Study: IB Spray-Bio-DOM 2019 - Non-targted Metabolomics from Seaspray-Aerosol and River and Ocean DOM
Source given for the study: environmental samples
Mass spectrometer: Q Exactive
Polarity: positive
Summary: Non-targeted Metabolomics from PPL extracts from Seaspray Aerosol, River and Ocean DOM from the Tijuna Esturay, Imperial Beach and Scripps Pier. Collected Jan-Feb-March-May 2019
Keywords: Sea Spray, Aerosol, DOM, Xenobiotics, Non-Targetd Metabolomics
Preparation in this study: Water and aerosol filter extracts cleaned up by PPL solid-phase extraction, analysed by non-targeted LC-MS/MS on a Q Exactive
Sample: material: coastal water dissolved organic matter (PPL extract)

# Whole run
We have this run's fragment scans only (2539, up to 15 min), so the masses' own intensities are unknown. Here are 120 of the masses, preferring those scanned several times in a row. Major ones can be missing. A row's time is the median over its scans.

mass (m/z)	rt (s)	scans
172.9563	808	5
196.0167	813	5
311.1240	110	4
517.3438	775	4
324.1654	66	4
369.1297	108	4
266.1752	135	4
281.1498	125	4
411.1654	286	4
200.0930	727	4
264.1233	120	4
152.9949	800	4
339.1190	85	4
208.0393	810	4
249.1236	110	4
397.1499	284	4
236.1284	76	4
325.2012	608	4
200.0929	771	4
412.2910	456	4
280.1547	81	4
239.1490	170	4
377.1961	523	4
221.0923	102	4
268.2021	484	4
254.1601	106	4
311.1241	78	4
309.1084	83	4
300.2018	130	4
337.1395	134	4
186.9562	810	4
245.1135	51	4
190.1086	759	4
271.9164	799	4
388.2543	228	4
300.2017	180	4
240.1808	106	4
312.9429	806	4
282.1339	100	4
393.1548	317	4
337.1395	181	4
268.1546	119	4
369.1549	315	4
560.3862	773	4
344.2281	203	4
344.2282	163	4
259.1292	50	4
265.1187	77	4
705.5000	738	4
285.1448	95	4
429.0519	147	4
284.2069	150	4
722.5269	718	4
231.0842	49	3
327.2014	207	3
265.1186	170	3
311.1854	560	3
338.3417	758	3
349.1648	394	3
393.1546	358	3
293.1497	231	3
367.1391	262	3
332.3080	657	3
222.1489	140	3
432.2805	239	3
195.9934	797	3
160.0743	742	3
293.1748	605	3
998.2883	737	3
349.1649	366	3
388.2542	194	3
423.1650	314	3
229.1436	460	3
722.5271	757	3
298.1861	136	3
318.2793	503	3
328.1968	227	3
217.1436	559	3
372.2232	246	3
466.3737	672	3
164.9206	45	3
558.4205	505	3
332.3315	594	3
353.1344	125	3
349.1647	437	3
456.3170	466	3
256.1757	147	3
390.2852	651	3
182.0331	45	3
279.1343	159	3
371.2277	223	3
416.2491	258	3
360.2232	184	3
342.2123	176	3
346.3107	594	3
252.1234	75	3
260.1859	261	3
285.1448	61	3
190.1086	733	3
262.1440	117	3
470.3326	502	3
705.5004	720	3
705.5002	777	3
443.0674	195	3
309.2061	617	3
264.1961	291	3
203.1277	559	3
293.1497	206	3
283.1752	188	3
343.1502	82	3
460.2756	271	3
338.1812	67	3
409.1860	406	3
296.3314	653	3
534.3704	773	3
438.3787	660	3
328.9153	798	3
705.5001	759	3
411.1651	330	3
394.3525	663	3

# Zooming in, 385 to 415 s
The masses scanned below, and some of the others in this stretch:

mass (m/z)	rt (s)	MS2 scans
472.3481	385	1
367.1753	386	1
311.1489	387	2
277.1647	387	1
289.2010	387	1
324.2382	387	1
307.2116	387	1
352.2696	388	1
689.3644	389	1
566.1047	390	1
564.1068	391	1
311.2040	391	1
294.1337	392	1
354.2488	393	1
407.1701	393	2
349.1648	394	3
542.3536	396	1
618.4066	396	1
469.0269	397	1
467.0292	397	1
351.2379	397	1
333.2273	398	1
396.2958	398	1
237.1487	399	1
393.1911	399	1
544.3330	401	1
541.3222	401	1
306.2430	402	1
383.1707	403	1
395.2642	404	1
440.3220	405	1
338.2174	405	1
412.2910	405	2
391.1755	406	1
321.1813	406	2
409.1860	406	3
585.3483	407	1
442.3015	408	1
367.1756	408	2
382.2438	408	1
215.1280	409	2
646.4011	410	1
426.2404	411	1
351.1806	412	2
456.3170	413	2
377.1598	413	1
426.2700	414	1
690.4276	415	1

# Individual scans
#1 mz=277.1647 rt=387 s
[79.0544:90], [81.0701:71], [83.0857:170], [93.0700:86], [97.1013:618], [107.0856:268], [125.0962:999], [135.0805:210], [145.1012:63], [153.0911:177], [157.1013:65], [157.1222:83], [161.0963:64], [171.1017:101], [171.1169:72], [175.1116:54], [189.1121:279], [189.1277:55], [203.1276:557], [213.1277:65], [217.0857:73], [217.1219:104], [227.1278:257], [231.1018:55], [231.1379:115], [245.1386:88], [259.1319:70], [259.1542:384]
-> Likely formula C13H24O6 ([M+H]+, ion C13H25O6+).
Annotated peaks:
- m/z 79.0544 C6H7+
- m/z 81.0701 C6H9+
- m/z 83.0857 C6H11+
- m/z 93.0700 C7H9+
- m/z 97.1013 C7H13+
- m/z 107.0856 C8H11+
- m/z 125.0962 C8H13O+
- m/z 135.0805 C9H11O+
- m/z 145.1012 C11H13+
- m/z 157.1013 C12H13+
- m/z 157.1222 C9H17O2+
- m/z 161.0963 C11H13O+
- m/z 171.1017 C9H15O3+
- m/z 175.1116 C12H15O+
- m/z 189.1121 C9H17O4+ (loss of C4H8O2)
- m/z 203.1276 C10H19O4+ (loss of C3H6O2)
- m/z 227.1278 C12H19O4+
- m/z 245.1386 C12H21O5+ (loss of CH4O)
- m/z 259.1542 C13H23O5+ (loss of H2O)
Candidates for C13H24O6 [M+H]+, with the chance of each:
- 9-O-(2,3-dihydroxypropyl) 1-O-methyl nonanedioate, COC(=O)CCCCCCCC(=O)OCC(O)CO (in silico) (7%)
- none of these (93%)

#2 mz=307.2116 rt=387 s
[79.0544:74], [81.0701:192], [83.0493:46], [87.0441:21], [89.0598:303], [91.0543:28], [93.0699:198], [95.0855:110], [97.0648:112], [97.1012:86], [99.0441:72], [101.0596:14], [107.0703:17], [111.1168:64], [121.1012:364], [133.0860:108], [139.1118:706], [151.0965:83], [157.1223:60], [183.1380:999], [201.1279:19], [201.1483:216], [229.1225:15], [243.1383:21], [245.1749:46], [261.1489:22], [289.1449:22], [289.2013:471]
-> Likely formula C15H30O6 ([M+H]+, ion C15H31O6+). Class: Fatty Acyls.
Annotated peaks:
- m/z 79.0544 C6H7+
- m/z 81.0701 C6H9+
- m/z 83.0493 C5H7O+
- m/z 89.0598 C4H9O2+
- m/z 93.0699 C7H9+
- m/z 95.0855 C7H11+
- m/z 97.0648 C6H9O+
- m/z 97.1012 C7H13+
- m/z 99.0441 C5H7O2+
- m/z 111.1168 C8H15+
- m/z 121.1012 C9H13+
- m/z 133.0860 C6H13O3+
- m/z 139.1118 C9H15O+
- m/z 151.0965 C6H15O4+
- m/z 157.1223 C9H17O2+
- m/z 201.1483 C11H21O3+
- m/z 245.1749 C13H25O4+ (loss of C2H6O2)
- m/z 289.2013 C15H29O5+ (loss of H2O)

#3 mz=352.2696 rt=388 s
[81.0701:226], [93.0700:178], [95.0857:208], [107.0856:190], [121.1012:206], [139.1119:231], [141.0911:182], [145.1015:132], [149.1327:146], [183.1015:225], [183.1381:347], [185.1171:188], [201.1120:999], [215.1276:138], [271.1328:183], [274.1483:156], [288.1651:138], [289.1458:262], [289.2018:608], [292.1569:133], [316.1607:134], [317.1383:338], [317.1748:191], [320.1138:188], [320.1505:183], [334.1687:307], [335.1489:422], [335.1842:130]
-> Composition C17H38NO6+; not identified further. A better scan would help confirm this.

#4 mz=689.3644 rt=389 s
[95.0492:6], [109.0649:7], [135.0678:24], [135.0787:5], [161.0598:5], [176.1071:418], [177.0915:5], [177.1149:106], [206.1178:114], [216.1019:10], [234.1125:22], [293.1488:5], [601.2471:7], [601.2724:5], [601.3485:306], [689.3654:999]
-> Tentative formulas, best first: C36H53N2O11+ 0.32.

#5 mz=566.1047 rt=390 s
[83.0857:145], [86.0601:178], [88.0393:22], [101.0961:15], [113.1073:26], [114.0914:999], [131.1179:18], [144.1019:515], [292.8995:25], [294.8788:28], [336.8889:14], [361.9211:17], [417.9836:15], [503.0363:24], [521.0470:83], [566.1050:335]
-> By mass alone: 144.1019 C7H14NO2+, 114.0914 C6H12NO+, 86.0601 C4H8NO+, 83.0857 C6H11+.

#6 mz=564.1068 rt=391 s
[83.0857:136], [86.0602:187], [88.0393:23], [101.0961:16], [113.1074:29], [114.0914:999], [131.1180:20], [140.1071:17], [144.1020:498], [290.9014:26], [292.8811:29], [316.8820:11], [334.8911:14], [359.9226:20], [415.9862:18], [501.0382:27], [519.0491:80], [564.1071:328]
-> By mass alone: 144.1020 C7H14NO2+, 114.0914 C6H12NO+, 86.0602 C4H8NO+, 83.0857 C6H11+. Tentative formulas, best first: C16H27N3O17P+ 0.10.

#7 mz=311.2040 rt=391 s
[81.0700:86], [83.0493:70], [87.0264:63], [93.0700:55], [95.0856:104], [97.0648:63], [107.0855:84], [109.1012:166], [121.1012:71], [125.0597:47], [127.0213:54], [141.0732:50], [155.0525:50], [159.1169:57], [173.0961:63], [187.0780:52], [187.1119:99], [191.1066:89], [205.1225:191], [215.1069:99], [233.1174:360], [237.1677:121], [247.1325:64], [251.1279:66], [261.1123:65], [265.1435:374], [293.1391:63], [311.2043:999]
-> By mass alone: 125.0597 C7H9O2+, 121.1012 C9H13+, 109.1012 C8H13+, 107.0855 C8H11+, 97.0648 C6H9O+, 95.0856 C7H11+, 93.0700 C7H9+, 83.0493 C5H7O+, 81.0700 C6H9+.

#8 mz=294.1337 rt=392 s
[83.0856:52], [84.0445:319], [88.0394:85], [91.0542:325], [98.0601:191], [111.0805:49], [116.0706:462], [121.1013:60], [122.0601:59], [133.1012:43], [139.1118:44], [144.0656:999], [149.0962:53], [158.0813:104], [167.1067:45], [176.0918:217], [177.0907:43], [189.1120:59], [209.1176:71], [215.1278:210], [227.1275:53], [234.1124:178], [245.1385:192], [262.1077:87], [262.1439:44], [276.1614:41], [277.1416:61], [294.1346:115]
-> Tentatively dimethyl 2-[(2-phenylacetyl)amino]pentanedioate, COC(=O)CCC(NC(=O)Cc1ccccc1)C(=O)OC (C15H19NO5, [M+H]+).
Annotated peaks:
- m/z 83.0856 C6H11+
- m/z 84.0445 C4H6NO+
- m/z 88.0394 C3H6NO2+
- m/z 91.0542 C7H7+
- m/z 98.0601 C5H8NO+
- m/z 111.0805 C7H11O+
- m/z 116.0706 C5H10NO2+
- m/z 121.1013 C9H13+
- m/z 122.0601 C7H8NO+
- m/z 133.1012 C10H13+
- m/z 139.1118 C9H15O+
- m/z 144.0656 C6H10NO3+
- m/z 149.0962 C10H13O+
- m/z 158.0813 C7H12NO3+
- m/z 167.1067 C10H15O2+
- m/z 176.0918 C7H14NO4+
- m/z 177.0907 C11H13O2+
- m/z 189.1120 C9H17O4+
- m/z 209.1176 C12H17O3+ (loss of C3H3NO2)
- m/z 227.1275 C12H19O4+ (loss of C3HNO)
- m/z 234.1124 C13H16NO3+ (loss of C2H4O2)
- m/z 262.1077 C14H16NO4+ (loss of CH4O)
- m/z 294.1346 C15H20NO5+ precursor
Candidates for C15H19NO5 [M+H]+, with the chance of each:
- dimethyl 2-[(2-phenylacetyl)amino]pentanedioate, COC(=O)CCC(NC(=O)Cc1ccccc1)C(=O)OC (54%)
- 2-(3-phenylpropanoylamino)hexanedioic acid, O=C(O)CCCC(NC(=O)CCc1ccccc1)C(=O)O (9%)
- none of these (37%)

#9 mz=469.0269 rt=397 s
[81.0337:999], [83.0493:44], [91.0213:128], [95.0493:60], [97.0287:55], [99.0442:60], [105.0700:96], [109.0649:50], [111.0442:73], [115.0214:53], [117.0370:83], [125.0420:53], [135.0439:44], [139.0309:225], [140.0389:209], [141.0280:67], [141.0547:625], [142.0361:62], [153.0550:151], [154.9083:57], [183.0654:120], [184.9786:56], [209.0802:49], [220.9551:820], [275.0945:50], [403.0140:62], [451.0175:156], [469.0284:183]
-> Precursor loses H2O to 451.0175. By mass alone: 153.0550 C8H9O3+, 141.0547 C7H9O3+, 111.0442 C6H7O2+, 109.0649 C7H9O+, 105.0700 C8H9+, 99.0442 C5H7O2+, 97.0287 C5H5O2+, 95.0493 C6H7O+, 81.0337 C5H5O+. Tentative formulas, best first: C19H19O8P2S+ 0.16.

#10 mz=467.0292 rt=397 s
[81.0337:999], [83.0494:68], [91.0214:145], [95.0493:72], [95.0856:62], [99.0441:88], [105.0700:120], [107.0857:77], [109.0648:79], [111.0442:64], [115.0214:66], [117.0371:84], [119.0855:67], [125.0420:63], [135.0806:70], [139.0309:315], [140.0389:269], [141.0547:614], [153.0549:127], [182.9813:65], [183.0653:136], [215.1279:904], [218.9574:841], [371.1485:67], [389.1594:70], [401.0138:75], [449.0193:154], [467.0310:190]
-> Precursor loses H2O to 449.0193. By mass alone: 153.0549 C8H9O3+, 141.0547 C7H9O3+, 135.0806 C9H11O+, 119.0855 C9H11+, 111.0442 C6H7O2+, 109.0648 C7H9O+, 107.0857 C8H11+, 105.0700 C8H9+, 99.0441 C5H7O2+, 95.0856 C7H11+, 95.0493 C6H7O+, 83.0494 C5H7O+, 81.0337 C5H5O+.

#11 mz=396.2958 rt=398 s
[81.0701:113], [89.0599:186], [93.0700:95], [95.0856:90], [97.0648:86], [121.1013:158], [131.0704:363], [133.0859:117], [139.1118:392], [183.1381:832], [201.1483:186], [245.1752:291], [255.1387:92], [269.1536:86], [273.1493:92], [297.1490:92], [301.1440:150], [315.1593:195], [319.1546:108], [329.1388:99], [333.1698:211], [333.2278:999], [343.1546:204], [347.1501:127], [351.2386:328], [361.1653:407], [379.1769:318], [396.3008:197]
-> Likely formula C19H38O7 ([M+NH4]+, ion C19H42NO7+).
Annotated peaks:
- m/z 81.0701 C6H9+
- m/z 89.0599 C4H9O2+
- m/z 93.0700 C7H9+
- m/z 95.0856 C7H11+
- m/z 97.0648 C6H9O+
- m/z 121.1013 C9H13+
- m/z 131.0704 C6H11O3+
- m/z 133.0859 C6H13O3+
- m/z 139.1118 C9H15O+
- m/z 183.1381 C11H19O2+
- m/z 201.1483 C11H21O3+
- m/z 333.2278 C17H33O6+
- m/z 351.2386 C17H35O7+ (loss of C2H7N)

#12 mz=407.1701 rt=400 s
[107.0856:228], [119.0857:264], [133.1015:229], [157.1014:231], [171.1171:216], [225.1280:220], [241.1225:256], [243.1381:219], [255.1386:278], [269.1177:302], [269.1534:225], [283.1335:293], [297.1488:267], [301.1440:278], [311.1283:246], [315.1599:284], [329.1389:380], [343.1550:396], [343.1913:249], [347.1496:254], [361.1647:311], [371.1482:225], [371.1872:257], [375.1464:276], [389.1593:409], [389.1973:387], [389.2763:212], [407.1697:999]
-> Likely formula C21H26O8 ([M+H]+, ion C21H27O8+).
Annotated peaks:
- m/z 107.0856 C8H11+
- m/z 119.0857 C9H11+
- m/z 133.1015 C10H13+
- m/z 157.1014 C12H13+
- m/z 171.1171 C13H15+
- m/z 225.1280 C16H17O+
- m/z 241.1225 C16H17O2+
- m/z 243.1381 C16H19O2+
- m/z 255.1386 C17H19O2+
- m/z 269.1177 C17H17O3+
- m/z 269.1534 C18H21O2+
- m/z 283.1335 C18H19O3+
- m/z 297.1488 C19H21O3+
- m/z 301.1440 C18H21O4+
- m/z 311.1283 C19H19O4+
- m/z 315.1599 C19H23O4+ (loss of C2H4O4)
- m/z 329.1389 C19H21O5+ (loss of C2H6O3)
- m/z 343.1550 C20H23O5+ (loss of CH2O2 + H2O)
- m/z 347.1496 C19H23O6+ (loss of C2H4O2)
- m/z 361.1647 C20H25O6+ (loss of CH2O2)
- m/z 371.1482 C21H23O6+ (loss of 2 H2O)
- m/z 389.1593 C21H25O7+ (loss of H2O)
- m/z 407.1697 C21H27O8+ precursor

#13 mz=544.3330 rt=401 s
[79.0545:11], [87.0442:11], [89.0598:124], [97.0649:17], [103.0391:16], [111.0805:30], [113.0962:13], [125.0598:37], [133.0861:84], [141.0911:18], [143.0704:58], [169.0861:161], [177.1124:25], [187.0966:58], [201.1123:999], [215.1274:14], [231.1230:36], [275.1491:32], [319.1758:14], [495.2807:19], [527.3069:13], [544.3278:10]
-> [M+NH4]+ of C24H46O12; a weak lead is COCCOCCOCCOCCOCCOC(=O)CCCCC(=O)OCCOCCOCCOC or something close to it.
Annotated peaks:
- m/z 89.0598 C4H9O2+
- m/z 133.0861 C6H13O3+
- m/z 143.0704 C7H11O3+
- m/z 169.0861 C9H13O3+
- m/z 187.0966 C9H15O4+
- m/z 201.1123 C10H17O4+
- m/z 544.3278 C24H50NO12+ precursor

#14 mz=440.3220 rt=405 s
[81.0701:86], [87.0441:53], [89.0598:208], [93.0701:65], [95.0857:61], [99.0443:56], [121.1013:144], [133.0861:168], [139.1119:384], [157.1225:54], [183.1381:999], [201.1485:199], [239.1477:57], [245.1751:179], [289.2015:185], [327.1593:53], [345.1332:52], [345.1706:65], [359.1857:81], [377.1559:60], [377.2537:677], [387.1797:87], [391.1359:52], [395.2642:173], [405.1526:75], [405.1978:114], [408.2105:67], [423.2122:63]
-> Likely formula C21H42O8 ([M+NH4]+, ion C21H46NO8+).
Annotated peaks:
- m/z 81.0701 C6H9+
- m/z 87.0441 C4H7O2+
- m/z 89.0598 C4H9O2+
- m/z 93.0701 C7H9+
- m/z 95.0857 C7H11+
- m/z 99.0443 C5H7O2+
- m/z 121.1013 C9H13+
- m/z 133.0861 C6H13O3+
- m/z 139.1119 C9H15O+
- m/z 157.1225 C9H17O2+
- m/z 183.1381 C11H19O2+
- m/z 201.1485 C11H21O3+
- m/z 377.2537 C19H37O7+
- m/z 395.2642 C19H39O8+ (loss of C2H7N)

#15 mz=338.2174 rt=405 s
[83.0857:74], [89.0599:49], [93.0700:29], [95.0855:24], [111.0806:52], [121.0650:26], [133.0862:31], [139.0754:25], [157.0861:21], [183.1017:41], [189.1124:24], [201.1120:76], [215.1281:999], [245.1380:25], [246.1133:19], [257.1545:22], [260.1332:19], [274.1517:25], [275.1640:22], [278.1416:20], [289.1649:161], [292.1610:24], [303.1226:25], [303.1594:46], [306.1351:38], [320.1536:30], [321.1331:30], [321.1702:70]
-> Composition C15H32NO7+; not identified further. A better scan would help confirm this. Much of the strong signal is not assigned to this ion.

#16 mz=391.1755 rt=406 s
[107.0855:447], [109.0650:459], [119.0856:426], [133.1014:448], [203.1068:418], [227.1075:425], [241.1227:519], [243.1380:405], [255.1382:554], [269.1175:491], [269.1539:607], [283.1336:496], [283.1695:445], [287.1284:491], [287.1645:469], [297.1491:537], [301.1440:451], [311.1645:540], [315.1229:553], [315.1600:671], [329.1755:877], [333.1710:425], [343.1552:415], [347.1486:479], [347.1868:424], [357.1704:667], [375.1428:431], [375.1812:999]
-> Tentative composition C21H27O7+.
Annotated peaks:
- m/z 107.0855 C8H11+
- m/z 109.0650 C7H9O+
- m/z 119.0856 C9H11+
- m/z 133.1014 C10H13+
- m/z 203.1068 C13H15O2+
- m/z 227.1075 C15H15O2+
- m/z 241.1227 C16H17O2+
- m/z 243.1380 C16H19O2+
- m/z 255.1382 C17H19O2+
- m/z 269.1175 C17H17O3+
- m/z 269.1539 C18H21O2+
- m/z 283.1336 C18H19O3+
- m/z 283.1695 C19H23O2+
- m/z 287.1284 C17H19O4+
- m/z 287.1645 C18H23O3+
- m/z 297.1491 C19H21O3+ (loss of C2H6O4)
- m/z 301.1440 C18H21O4+ (loss of C3H6O3)
- m/z 311.1645 C20H23O3+ (loss of CH4O4)
- m/z 315.1229 C18H19O5+ (loss of C3H8O2)
- m/z 315.1600 C19H23O4+ (loss of C2H4O3)
- m/z 329.1755 C20H25O4+ (loss of CH2O3)
- m/z 343.1552 C20H23O5+ (loss of CH4O2)
- m/z 347.1486 C19H23O6+ (loss of C2H4O)

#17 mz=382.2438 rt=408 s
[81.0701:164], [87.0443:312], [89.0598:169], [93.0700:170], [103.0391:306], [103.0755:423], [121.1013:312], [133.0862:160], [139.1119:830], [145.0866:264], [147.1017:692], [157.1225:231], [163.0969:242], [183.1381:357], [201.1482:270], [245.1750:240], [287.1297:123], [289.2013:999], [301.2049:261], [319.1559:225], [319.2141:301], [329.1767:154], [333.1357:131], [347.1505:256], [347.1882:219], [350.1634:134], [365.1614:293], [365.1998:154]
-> Likely formula C17H32O8 ([M+NH4]+, ion C17H36NO8+).
Annotated peaks:
- m/z 81.0701 C6H9+
- m/z 87.0443 C4H7O2+
- m/z 89.0598 C4H9O2+
- m/z 93.0700 C7H9+
- m/z 103.0391 C4H7O3+
- m/z 103.0755 C5H11O2+
- m/z 121.1013 C9H13+
- m/z 133.0862 C6H13O3+
- m/z 139.1119 C9H15O+
- m/z 145.0866 C7H13O3+
- m/z 147.1017 C7H15O3+
- m/z 157.1225 C9H17O2+
- m/z 163.0969 C7H15O4+
- m/z 183.1381 C11H19O2+
- m/z 201.1482 C11H21O3+
- m/z 245.1750 C13H25O4+
- m/z 289.2013 C15H29O5+ (loss of C2H7NO3)

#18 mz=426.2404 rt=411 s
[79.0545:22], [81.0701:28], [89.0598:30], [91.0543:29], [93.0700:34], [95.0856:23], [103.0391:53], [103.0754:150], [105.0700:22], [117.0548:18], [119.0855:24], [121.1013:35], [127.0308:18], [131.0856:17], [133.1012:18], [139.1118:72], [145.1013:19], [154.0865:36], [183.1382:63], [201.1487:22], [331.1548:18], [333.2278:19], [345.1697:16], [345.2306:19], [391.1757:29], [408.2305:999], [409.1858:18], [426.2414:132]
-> [M+H]+ of C23H36ClNO4; a weak lead is CC(=CCC1CCCC2(CCCC2C(C)C=CC(O)C=C(Cl)CCO)N1)C(=O)O or something close to it.
Annotated peaks:
- m/z 103.0391 C4H7O3+
- m/z 103.0754 C5H11O2+
- m/z 139.1118 C9H15O+
- m/z 183.1382 C11H19O2+
- m/z 408.2305 C23H35ClNO3+ (loss of H2O)
- m/z 426.2414 C23H37ClNO4+ precursor
Candidates for C23H36ClNO4 [M+H]+, with the chance of each:
- CC(=CCC1CCCC2(CCCC2C(C)C=CC(O)C=C(Cl)CCO)N1)C(=O)O (33%)
- none of these (67%)

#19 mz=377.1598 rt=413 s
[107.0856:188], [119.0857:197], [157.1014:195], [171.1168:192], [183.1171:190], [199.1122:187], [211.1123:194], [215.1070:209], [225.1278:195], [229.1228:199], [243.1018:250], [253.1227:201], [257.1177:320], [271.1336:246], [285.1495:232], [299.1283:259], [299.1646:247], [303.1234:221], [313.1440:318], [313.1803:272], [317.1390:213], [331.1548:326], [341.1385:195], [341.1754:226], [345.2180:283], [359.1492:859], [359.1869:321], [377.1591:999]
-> Likely formula C20H24O7 ([M+H]+, ion C20H25O7+).
Annotated peaks:
- m/z 107.0856 C8H11+
- m/z 119.0857 C9H11+
- m/z 157.1014 C12H13+
- m/z 171.1168 C13H15+
- m/z 183.1171 C14H15+
- m/z 199.1122 C14H15O+
- m/z 211.1123 C15H15O+
- m/z 215.1070 C14H15O2+
- m/z 225.1278 C16H17O+
- m/z 229.1228 C15H17O2+
- m/z 243.1018 C15H15O3+
- m/z 253.1227 C17H17O2+
- m/z 257.1177 C16H17O3+
- m/z 271.1336 C17H19O3+
- m/z 285.1495 C18H21O3+ (loss of C2H4O4)
- m/z 299.1283 C18H19O4+ (loss of C2H6O3)
- m/z 299.1646 C19H23O3+ (loss of CH2O4)
- m/z 303.1234 C17H19O5+ (loss of C3H6O2)
- m/z 313.1440 C19H21O4+ (loss of CH2O2 + H2O)
- m/z 317.1390 C18H21O5+ (loss of C2H4O2)
- m/z 331.1548 C19H23O5+ (loss of CH2O2)
- m/z 341.1385 C20H21O5+ (loss of 2 H2O)
- m/z 359.1492 C20H23O6+ (loss of H2O)
- m/z 377.1591 C20H25O7+ precursor

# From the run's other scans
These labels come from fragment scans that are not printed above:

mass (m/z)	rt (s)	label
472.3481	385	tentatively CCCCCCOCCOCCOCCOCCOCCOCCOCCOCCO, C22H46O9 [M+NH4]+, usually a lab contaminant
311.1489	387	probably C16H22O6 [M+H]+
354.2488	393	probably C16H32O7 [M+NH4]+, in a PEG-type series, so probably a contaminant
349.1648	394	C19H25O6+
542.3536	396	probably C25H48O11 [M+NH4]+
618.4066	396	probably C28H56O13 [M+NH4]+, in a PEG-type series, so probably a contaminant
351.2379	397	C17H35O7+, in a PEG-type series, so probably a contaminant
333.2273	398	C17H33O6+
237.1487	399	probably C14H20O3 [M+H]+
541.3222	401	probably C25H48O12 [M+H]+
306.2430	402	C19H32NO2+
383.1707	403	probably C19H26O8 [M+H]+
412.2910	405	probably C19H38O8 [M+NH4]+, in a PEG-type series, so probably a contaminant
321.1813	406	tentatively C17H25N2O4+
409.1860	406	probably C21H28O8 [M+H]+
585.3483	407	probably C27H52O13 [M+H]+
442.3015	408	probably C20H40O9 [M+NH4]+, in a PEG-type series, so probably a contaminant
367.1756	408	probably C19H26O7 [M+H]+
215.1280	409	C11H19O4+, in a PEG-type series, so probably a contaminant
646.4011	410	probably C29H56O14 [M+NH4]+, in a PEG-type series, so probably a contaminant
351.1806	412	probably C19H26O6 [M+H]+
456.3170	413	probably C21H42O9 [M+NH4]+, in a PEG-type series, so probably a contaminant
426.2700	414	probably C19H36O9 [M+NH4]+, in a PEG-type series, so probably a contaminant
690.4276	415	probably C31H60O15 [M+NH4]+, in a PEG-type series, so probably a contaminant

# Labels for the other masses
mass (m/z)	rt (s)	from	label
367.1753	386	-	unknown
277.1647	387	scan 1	probably C13H24O6 [M+H]+
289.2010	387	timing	probably [M+H-H2O]+ of the molecule that gives 307.2116 (C15H30O6), in a PEG-type series, so probably a contaminant
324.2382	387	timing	probably [M+NH4]+ of the molecule that gives 307.2116 (C15H30O6), in a PEG-type series, so probably a contaminant
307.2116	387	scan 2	probably C15H30O6 [M+H]+, in a PEG-type series, so probably a contaminant
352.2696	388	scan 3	probably C17H38NO6+, in a PEG-type series, so probably a contaminant
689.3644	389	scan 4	unknown
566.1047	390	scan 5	unknown
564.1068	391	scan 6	unknown
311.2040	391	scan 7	unknown
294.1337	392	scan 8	tentatively dimethyl 2-[(2-phenylacetyl)amino]pentanedioate, C15H19NO5 [M+H]+
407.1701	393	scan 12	probably C21H26O8 [M+H]+
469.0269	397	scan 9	unknown
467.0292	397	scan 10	unknown
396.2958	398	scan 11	probably C19H38O7 [M+NH4]+, in a PEG-type series, so probably a contaminant
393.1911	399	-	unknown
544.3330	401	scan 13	tentatively COCCOCCOCCOCCOCCOC(=O)CCCCC(=O)OCCOCCOCCOC or an isomer, C24H46O12 [M+NH4]+, usually a lab contaminant
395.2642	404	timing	probably [M+H]+ of the molecule that gives 412.2910 (C19H38O8), in a PEG-type series, so probably a contaminant
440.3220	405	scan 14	probably C21H42O8 [M+NH4]+, in a PEG-type series, so probably a contaminant
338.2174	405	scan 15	probably C15H32NO7+ (the spectrum may be mixed), in a PEG-type series, so probably a contaminant
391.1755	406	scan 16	tentatively C21H27O7+
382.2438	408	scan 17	probably C17H32O8 [M+NH4]+, in a PEG-type series, so probably a contaminant
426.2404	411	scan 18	tentatively CC(=CCC1CCCC2(CCCC2C(C)C=CC(O)C=C(Cl)CCO)N1)C(=O)O or an isomer, C23H36ClNO4 [M+H]+
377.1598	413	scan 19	probably C20H24O7 [M+H]+

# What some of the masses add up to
- At 387 s, 3 masses probably come from one molecule, C15H30O6, in a PEG-type series, so probably a contaminant: 307.2116 [M+H]+, 324.2382 [M+NH4]+ and 289.2010 [M+H-H2O]+.
- At 405 s, 2 masses probably come from one molecule, C19H38O8, in a PEG-type series, so probably a contaminant: 412.2910 [M+NH4]+ and 395.2642 [M+H]+.